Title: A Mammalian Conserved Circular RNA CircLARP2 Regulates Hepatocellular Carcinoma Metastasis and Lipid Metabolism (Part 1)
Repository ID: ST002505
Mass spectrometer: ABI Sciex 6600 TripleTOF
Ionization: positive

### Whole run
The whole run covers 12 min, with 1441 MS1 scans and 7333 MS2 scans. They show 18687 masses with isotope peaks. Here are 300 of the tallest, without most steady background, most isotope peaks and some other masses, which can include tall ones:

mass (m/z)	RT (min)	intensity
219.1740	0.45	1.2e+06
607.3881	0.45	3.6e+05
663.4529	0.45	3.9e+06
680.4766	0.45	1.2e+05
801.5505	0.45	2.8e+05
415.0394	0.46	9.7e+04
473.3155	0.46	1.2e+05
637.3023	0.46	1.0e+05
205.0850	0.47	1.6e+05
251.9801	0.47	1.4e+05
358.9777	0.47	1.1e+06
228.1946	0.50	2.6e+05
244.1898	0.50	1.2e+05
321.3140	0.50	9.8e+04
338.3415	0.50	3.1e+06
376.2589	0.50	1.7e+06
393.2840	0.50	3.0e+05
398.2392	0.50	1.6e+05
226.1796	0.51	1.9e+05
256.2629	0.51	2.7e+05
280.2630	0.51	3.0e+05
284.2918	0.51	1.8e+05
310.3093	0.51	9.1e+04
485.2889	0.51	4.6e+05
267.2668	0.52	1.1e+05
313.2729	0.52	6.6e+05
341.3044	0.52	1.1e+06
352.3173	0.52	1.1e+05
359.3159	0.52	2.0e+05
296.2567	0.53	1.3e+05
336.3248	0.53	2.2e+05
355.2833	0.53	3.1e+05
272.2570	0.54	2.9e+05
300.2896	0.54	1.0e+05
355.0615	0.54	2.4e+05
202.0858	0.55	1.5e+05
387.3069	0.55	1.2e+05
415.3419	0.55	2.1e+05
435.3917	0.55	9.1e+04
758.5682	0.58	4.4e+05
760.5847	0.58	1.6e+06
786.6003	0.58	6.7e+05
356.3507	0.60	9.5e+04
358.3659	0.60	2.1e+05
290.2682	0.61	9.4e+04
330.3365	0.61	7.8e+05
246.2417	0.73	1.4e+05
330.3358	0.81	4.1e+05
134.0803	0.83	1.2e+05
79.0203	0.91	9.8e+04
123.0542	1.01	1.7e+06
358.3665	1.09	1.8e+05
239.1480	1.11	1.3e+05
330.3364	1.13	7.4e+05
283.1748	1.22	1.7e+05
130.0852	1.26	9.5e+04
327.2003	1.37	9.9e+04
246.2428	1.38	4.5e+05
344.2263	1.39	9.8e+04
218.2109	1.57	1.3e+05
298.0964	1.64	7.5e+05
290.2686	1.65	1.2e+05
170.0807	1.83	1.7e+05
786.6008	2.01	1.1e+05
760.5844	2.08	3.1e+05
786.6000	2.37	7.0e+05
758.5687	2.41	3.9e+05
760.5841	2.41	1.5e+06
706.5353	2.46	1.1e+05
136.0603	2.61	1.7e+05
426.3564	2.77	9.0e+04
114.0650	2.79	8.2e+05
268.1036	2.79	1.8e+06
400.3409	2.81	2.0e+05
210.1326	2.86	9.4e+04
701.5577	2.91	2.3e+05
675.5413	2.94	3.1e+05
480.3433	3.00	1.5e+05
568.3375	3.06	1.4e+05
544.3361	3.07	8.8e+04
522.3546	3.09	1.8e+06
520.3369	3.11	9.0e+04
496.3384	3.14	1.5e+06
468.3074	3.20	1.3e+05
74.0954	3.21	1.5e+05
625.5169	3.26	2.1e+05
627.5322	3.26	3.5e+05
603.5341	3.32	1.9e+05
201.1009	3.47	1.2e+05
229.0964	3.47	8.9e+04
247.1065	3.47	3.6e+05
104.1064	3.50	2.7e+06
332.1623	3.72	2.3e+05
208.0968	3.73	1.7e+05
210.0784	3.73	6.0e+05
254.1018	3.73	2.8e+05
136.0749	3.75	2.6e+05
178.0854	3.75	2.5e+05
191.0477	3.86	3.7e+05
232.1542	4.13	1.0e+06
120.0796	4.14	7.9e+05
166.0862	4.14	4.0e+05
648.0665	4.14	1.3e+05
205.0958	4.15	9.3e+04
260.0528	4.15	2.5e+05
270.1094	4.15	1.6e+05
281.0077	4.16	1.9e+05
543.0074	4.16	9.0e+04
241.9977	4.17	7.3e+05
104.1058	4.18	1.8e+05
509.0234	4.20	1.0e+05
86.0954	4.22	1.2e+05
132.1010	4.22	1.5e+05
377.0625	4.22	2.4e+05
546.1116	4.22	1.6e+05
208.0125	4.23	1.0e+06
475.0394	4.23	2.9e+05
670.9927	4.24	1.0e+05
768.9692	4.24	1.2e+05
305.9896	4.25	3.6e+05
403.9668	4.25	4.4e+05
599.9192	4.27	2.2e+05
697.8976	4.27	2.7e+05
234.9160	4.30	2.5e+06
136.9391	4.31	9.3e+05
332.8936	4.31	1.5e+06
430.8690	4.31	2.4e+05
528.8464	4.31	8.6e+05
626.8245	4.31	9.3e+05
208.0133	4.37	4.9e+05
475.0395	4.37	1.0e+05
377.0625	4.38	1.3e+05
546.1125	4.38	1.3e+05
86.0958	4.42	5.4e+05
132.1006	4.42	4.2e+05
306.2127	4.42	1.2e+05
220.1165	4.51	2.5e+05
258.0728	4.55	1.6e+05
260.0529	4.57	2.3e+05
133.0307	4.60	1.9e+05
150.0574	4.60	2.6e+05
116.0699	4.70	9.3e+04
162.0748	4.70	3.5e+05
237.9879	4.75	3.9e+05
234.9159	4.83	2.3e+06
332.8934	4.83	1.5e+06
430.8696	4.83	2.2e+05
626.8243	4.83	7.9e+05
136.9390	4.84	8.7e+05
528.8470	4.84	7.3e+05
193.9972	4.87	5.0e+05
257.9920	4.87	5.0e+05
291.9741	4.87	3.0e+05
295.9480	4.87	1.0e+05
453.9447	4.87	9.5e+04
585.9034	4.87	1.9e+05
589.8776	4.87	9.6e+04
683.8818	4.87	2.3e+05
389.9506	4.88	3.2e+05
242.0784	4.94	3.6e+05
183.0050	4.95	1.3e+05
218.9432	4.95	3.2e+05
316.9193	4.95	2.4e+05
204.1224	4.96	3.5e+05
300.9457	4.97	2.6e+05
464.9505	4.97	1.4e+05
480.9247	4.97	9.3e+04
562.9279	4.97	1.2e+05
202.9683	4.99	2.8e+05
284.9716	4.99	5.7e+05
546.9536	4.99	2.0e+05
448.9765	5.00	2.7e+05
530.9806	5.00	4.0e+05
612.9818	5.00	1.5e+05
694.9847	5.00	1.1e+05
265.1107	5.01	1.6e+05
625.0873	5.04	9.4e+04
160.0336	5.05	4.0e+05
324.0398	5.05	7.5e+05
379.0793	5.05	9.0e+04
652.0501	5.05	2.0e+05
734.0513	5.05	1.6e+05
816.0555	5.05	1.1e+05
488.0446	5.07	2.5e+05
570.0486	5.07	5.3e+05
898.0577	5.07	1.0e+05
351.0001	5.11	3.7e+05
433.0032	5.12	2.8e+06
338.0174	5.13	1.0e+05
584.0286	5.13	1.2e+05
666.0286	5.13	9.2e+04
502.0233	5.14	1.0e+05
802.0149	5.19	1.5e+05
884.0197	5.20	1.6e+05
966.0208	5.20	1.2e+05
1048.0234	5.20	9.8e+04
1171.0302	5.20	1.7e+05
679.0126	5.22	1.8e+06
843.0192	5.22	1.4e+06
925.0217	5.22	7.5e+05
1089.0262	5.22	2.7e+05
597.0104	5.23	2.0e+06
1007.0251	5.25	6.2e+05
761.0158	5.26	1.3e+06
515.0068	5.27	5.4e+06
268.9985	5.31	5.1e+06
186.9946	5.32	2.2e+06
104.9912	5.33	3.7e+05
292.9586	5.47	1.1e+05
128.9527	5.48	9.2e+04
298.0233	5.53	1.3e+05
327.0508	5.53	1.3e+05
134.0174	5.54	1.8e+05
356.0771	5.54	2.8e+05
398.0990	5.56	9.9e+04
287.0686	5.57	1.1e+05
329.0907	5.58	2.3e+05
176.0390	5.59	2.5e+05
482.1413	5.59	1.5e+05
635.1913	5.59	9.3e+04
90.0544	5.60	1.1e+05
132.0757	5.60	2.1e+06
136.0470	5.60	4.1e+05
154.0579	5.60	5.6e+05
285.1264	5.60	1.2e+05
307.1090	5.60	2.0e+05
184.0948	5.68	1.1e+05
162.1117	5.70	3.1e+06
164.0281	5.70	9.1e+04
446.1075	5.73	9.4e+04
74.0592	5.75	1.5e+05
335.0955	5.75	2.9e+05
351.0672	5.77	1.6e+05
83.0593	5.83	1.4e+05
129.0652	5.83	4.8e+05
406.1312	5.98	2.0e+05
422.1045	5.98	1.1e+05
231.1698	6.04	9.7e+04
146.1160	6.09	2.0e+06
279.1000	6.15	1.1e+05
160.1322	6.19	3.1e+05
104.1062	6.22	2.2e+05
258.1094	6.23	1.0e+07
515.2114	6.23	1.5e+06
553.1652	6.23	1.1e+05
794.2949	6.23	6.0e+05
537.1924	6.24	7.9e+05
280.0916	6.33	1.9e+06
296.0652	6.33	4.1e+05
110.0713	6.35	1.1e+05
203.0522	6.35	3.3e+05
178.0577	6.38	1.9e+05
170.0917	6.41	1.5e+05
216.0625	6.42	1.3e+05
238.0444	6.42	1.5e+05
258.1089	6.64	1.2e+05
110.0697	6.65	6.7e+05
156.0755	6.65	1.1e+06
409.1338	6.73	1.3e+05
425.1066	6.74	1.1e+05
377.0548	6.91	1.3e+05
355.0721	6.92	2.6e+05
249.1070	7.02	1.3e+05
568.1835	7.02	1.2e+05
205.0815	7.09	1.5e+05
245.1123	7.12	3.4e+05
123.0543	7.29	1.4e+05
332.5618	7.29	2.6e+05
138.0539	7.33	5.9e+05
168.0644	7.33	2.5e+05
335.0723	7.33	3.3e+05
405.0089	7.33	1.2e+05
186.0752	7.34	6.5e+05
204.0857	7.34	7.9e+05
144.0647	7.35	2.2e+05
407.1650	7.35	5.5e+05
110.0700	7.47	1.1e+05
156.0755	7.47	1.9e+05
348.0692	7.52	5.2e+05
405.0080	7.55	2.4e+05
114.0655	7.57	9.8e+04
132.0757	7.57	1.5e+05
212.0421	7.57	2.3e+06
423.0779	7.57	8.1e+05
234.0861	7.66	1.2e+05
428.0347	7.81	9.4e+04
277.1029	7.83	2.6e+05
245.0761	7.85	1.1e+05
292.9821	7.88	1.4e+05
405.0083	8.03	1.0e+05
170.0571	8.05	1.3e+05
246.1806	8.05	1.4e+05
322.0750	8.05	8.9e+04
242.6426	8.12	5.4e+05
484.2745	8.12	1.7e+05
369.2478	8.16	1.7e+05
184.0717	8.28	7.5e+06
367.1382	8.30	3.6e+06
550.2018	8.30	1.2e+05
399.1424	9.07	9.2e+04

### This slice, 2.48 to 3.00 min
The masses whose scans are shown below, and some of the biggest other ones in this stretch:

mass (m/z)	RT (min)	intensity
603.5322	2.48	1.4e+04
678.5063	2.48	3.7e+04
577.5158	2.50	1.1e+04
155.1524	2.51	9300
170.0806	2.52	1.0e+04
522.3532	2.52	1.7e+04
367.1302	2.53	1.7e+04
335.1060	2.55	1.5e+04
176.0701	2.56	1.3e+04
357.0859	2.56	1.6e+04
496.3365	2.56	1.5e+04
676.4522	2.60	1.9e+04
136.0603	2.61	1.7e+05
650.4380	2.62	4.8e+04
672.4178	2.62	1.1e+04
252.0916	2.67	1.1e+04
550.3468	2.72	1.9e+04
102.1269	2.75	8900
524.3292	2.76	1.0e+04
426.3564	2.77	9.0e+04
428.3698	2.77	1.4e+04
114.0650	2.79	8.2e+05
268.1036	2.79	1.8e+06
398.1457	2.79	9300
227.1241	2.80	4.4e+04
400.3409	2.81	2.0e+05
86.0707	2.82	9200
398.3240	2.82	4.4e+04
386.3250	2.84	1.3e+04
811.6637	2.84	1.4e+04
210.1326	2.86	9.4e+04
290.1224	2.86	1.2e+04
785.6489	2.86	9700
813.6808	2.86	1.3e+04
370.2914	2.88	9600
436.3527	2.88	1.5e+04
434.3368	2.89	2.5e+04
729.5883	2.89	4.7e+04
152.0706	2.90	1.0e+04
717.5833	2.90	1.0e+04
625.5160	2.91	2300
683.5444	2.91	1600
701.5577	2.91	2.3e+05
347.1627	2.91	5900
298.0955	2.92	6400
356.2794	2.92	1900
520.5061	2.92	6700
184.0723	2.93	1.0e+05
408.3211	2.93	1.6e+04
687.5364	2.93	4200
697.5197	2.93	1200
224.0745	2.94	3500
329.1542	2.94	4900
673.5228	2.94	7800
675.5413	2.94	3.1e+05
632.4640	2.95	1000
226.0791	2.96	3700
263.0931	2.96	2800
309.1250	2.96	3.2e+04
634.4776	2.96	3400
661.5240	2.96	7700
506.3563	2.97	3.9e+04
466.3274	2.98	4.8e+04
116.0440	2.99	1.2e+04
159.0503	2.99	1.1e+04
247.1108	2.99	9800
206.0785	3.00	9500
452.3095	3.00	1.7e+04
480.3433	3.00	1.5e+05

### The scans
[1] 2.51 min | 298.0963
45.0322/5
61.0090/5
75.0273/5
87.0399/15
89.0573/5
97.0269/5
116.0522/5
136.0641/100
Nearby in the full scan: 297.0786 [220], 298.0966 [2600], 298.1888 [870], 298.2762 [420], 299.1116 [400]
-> 5'-methylthioadenosine, CSCC1OC(n2cnc3c(N)ncnc32)C(O)C1O or a close isomer (C11H15N5O3S, [M+H]+). Estimated probability 0.94. Class: 5'-deoxyribonucleosides.
Fragment ions:
- 75.0273 C3H7S+
- 116.0522 C5H10NS+ loss of C6H6N4O3
Structure candidates for C11H15N5O3S [M+H]+, most likely first:
- 5'-methylthioadenosine, CSCC1OC(n2cnc3c(N)ncnc32)C(O)C1O: 47%
- none of these: 53%

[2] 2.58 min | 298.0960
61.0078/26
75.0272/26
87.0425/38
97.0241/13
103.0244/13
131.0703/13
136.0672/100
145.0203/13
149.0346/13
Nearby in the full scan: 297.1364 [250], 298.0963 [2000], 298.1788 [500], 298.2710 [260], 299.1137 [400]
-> [M+H]+ of C11H15N5O3S; best candidate, uncertain: 5'-methylthioadenosine, CSCC1OC(n2cnc3c(N)ncnc32)C(O)C1O. Estimated probability 0.64.
Fragment ions:
- 75.0272 C3H7S+
- 131.0703 C6H11O3+ loss of C5H5N5S
- 149.0346 C7H5N2O2+ loss of C4H11N3OS
Structure candidates for C11H15N5O3S [M+H]+, most likely first:
- 5'-methylthioadenosine, CSCC1OC(n2cnc3c(N)ncnc32)C(O)C1O: 64%
- none of these: 36%

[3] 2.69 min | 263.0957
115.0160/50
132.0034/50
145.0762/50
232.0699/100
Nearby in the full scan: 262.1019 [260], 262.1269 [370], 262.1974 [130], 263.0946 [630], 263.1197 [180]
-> Tentative composition C12H15N4OS+. This scan alone may not settle the call. Estimated probability 0.77. The spectrum may be mixed.
Fragment ions:
- 145.0762 C9H9N2+ loss of C3H6N2OS

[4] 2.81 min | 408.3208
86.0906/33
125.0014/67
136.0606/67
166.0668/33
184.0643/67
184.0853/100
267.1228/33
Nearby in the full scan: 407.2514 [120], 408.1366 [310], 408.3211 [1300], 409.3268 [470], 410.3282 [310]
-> Ion formula C21H47NO4P+; adduct and structure open. This scan alone may not settle the call.

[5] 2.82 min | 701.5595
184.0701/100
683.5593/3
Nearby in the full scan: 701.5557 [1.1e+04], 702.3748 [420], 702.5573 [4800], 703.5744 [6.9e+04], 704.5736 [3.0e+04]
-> Tentative composition C39H78N2O6P+.

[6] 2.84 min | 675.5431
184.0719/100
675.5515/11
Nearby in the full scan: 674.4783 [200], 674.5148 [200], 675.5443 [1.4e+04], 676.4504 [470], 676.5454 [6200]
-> Ion formula C37H76N2O6P+; adduct and structure open. This scan alone may not settle the call. Estimated probability 0.98.
Fragment ions:
- 184.0719 C5H15NO4P+

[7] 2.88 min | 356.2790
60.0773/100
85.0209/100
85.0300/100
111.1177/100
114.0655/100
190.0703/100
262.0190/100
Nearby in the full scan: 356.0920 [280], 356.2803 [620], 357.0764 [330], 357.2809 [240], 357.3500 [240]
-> Tentative composition C20H38NO4+. This scan alone may not settle the call. Some main peaks are unassigned, so the spectrum may be mixed. The spectrum may be mixed.

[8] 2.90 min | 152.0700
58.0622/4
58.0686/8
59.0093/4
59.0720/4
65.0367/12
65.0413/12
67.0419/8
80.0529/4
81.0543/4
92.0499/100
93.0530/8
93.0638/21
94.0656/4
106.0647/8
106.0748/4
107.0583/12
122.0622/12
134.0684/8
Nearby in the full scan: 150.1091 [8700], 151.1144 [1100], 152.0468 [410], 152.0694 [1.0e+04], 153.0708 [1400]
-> C8H10NO2+; most likely C8H9NO2 as [M+H]+. No structure assigned. This scan alone may not settle the call. Estimated probability 0.75.
Fragment ions:
- 92.0499 C6H6N+ loss of C2H4O2
- 106.0647 C7H8N+ loss of CH2O2

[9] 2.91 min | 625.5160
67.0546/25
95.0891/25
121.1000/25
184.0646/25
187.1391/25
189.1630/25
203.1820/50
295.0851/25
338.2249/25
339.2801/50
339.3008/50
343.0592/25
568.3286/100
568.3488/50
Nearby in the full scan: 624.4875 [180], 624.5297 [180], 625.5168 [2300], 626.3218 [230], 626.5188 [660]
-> Tentative composition C41H69O4+. This scan alone may not settle the call.

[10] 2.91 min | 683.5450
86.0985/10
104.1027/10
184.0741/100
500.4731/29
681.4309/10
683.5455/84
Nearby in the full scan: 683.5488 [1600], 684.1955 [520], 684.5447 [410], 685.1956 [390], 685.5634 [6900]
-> Tentatively the lipid SM 34:2;O2 (C39H77N2O6P, [M+H-H2O]+). Estimated probability 0.67.

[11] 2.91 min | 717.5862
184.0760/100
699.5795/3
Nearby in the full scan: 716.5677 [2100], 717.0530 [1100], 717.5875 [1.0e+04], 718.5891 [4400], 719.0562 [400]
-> Lipid SM 35:1;O2 (C40H81N2O6P, [M+H]+); chains and positions are not fixed. Estimated probability 0.97.
Fragment ions:
- 184.0760 C12H10NO+

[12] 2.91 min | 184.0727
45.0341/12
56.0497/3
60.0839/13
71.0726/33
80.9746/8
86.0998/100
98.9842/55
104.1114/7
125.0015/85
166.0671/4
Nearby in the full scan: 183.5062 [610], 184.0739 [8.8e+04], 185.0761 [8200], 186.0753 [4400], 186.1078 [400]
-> Ion formula C5H15NO4P+; adduct and structure open. This scan alone may not settle the call. Some main peaks are unassigned, so the spectrum may be mixed.

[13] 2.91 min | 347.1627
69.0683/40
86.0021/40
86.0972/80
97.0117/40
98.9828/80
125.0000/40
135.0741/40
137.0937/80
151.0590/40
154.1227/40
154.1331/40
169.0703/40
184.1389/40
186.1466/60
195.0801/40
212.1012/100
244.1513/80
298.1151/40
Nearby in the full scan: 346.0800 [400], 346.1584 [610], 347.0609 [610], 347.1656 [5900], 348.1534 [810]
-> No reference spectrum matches. No confident formula. Low-mass fragments fit 86.0972 C5H12N+.

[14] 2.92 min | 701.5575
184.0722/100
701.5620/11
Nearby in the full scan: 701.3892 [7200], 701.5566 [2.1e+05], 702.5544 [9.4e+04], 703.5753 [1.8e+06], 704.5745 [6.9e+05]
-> Lipid SM 34:2;O2 (C39H77N2O6P, [M+H]+); chains and positions are not fixed. This scan alone may not settle the call. Estimated probability 0.92.
Fragment ions:
- 184.0722 C5H15NO4P+
- 701.5620 precursor

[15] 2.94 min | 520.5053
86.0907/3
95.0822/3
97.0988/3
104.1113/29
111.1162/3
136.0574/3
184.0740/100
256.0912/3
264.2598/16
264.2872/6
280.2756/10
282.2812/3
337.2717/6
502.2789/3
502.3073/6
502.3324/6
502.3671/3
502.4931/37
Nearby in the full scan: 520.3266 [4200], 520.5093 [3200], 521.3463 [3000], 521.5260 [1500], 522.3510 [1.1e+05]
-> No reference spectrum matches. Ranked ion formulas (unconfirmed): C34H66NO2+ 0.90. Neutral losses: H2O to 502.4931. The spectrum may be mixed.

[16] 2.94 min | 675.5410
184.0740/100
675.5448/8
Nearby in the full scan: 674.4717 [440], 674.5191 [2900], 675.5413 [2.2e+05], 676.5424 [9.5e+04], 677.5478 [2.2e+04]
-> Ion formula C37H76N2O6P+; adduct and structure open. This scan alone may not settle the call. Estimated probability 0.98.

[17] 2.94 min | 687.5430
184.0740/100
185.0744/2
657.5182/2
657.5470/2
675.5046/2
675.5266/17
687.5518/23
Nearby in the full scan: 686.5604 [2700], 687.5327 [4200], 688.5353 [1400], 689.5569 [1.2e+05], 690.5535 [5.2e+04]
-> Fragments are those of a sphingomyelin. Mass fits SM 33:2;O2, C38H75N2O6P, as [M+H]+.

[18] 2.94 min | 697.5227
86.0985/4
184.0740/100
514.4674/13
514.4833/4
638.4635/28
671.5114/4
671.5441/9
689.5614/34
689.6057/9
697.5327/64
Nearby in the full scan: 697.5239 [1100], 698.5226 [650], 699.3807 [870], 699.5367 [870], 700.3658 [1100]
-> Ion formula C37H75N2NaO6P+; adduct and structure open. This ion alone may not settle the call. Estimated probability 0.97.

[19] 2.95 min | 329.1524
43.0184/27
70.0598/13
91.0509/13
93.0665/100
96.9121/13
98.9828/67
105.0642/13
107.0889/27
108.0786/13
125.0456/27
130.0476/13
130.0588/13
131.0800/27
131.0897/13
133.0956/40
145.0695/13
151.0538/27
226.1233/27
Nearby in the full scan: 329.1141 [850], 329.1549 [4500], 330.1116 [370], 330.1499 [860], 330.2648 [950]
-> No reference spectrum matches. No confident formula. Low-mass fragments fit 133.0956 C5H13N2O2+, 131.0800 C5H11N2O2+, 43.0184 C2H3O+.

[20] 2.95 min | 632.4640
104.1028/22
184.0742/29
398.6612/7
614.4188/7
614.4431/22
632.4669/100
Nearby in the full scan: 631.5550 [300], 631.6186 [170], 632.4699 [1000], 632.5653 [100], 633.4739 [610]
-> Probably LPC 26:2, C34H66NO7P, as [M+H]+.

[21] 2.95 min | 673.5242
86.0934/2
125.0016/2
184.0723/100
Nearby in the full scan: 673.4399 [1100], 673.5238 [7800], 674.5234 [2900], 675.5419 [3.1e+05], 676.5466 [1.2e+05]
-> [M+H]+ of SM 32:2;O2, C37H73N2O6P (rule-based lipid annotation).
Fragment ions:
- 184.0723 C5H15NO4P+

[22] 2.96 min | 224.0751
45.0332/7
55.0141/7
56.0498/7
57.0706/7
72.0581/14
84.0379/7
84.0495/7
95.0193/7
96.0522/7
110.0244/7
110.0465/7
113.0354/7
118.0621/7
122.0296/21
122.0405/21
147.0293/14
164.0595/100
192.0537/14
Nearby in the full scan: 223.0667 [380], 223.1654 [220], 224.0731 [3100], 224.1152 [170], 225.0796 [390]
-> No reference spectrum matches. No confident formula. Low-mass fragments fit 110.0244 C5H4NO2+, 57.0706 C4H9+, 56.0498 C3H6N+, 45.0332 C2H5O+.

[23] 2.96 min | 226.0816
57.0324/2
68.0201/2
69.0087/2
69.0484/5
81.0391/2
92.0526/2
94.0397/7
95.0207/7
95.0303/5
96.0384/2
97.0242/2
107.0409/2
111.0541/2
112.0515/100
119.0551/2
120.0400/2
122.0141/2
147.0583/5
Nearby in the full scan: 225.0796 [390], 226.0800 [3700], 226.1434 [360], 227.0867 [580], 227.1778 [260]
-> Ion formula C9H12N3O4+; adduct and structure open. This scan alone may not settle the call. Estimated probability 0.98.
Fragment ions:
- 94.0397 C4H4N3+ loss of C5H8O4
Structure candidates for C9H11N3O4 [M+H]+, most likely first:
- 3'-deoxy-3',4'-didehydro-cytidine, Nc1ccn(C2OC(CO)=CC2O)c(=O)n1: 14%
- Ancitabine, N=c1ccn2c(n1)OC1C(O)C(CO)OC12: 14%
- Nc1ccn(C2CC(O)C(C=O)O2)c(=O)n1: 10%
- none of these: 62%

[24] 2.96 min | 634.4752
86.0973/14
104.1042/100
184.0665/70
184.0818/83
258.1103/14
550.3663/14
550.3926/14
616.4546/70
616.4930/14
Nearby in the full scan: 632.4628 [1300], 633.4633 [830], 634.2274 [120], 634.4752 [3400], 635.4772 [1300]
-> Ion formula C34H69NO7P+; adduct and structure open.

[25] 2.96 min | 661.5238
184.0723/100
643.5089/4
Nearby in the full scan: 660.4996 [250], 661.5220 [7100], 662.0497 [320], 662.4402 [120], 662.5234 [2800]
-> [M+H]+ of SM 31:1;O2, C36H73N2O6P (rule-based lipid annotation). Only the total of carbons and double bonds is known.
Fragment ions:
- 184.0723 C5H15NO4P+

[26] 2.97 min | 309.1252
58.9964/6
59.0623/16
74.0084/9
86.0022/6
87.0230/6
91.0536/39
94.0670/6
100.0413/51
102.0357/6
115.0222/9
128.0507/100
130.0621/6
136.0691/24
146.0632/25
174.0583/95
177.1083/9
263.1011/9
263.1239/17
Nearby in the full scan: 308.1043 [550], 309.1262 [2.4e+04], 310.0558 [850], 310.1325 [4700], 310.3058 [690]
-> Likely benzylpenilloic acid, CC1(C)SC(CNC(=O)Cc2ccccc2)NC1C(=O)O (C15H20N2O3S, [M+H]+). Estimated probability 0.75. Class: Carboxylic acids and derivatives.
Fragment ions:
- 91.0536 C7H7+ benzyl/tropylium
- 102.0357 C4H8NS+
- 115.0222 C5H7OS+ loss of C10H14N2O2
- 128.0507 C9H6N+ loss of C6H15NO3S
- 146.0632 C6H12NOS+ loss of C9H9NO2
- 174.0583 C7H12NO2S+ loss of C8H9NO
Structure candidates for C15H20N2O3S [M+H]+, most likely first:
- benzylpenilloic acid, CC1(C)SC(CNC(=O)Cc2ccccc2)NC1C(=O)O: 75%
- none of these: 25%

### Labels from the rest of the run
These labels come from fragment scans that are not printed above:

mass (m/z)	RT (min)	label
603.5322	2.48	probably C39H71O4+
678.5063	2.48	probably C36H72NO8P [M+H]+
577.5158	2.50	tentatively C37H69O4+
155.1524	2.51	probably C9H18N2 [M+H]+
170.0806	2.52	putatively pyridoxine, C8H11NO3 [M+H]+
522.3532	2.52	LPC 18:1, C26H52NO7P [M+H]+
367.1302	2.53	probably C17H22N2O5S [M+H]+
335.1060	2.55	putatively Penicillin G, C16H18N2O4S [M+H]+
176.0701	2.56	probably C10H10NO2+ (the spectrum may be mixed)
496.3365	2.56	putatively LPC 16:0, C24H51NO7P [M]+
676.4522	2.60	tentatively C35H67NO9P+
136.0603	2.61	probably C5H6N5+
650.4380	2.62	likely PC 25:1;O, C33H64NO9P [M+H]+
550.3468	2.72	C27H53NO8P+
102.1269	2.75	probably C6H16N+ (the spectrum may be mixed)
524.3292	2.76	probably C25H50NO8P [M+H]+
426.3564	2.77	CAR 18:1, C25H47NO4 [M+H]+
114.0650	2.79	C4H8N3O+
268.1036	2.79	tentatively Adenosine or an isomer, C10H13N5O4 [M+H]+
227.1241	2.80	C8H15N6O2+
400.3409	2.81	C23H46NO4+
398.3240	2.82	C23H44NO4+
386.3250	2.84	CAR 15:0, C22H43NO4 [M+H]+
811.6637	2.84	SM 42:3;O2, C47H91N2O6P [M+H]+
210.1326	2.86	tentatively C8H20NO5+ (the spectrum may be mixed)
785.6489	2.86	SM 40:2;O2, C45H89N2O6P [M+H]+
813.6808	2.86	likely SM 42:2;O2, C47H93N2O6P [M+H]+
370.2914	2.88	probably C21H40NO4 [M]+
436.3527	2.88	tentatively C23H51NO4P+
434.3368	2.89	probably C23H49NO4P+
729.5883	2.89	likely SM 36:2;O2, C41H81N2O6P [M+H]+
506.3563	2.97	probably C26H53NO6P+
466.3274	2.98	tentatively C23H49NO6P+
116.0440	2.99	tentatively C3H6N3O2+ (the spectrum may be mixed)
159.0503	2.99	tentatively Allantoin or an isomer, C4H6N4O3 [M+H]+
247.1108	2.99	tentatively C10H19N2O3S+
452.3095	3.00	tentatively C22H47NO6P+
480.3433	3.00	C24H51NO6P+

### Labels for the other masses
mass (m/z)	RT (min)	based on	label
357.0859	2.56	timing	probably [M+Na]+ of the molecule that gives 335.1060 (putatively Penicillin G)
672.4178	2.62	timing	probably [M+Na]+ of the molecule that gives 650.4380 (likely PC 25:1;O)
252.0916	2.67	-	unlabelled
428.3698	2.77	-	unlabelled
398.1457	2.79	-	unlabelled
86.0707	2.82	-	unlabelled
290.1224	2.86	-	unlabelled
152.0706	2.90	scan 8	probably C8H9NO2 [M+H]+
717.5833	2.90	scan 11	SM 35:1;O2, C40H81N2O6P [M+H]+
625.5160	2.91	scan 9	tentatively C41H69O4+
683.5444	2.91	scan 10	tentatively SM 34:2;O2, C39H77N2O6P [M+H-H2O]+
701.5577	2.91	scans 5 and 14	likely SM 34:2;O2, C39H77N2O6P [M+H]+
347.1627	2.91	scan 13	unlabelled
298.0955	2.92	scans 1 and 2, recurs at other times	5'-methylthioadenosine or an isomer, C11H15N5O3S [M+H]+ (perhaps background, or a peak's tail)
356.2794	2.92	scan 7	tentatively C20H38NO4+ (the spectrum may be mixed)
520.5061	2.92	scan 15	unlabelled
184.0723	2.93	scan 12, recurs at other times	probably C5H15NO4P+ (the spectrum may be mixed) (perhaps background, or a peak's tail)
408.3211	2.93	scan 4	probably C21H47NO4P+
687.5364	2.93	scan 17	SM 33:2;O2, C38H75N2O6P [M+H]+
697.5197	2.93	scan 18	probably C37H75N2NaO6P+
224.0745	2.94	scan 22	unlabelled
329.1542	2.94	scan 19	unlabelled
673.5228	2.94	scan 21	SM 32:2;O2, C37H73N2O6P [M+H]+
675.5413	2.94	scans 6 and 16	probably C37H76N2O6P+
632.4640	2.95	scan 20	likely LPC 26:2, C34H66NO7P [M+H]+
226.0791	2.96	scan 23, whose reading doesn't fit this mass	unlabelled
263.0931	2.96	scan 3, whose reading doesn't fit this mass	unlabelled
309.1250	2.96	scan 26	likely benzylpenilloic acid, C15H20N2O3S [M+H]+
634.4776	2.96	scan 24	probably C34H69NO7P+
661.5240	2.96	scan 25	SM 31:1;O2, C36H73N2O6P [M+H]+
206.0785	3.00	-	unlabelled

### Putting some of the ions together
- At 2.55 min, 2 masses probably come from one molecule, putatively Penicillin G (C16H18N2O4S): 335.1060 [M+H]+ and 357.0859 [M+Na]+.
- At 2.62 min, 2 masses probably come from one molecule, likely PC 25:1;O (C33H64NO9P): 650.4380 [M+H]+ and 672.4178 [M+Na]+.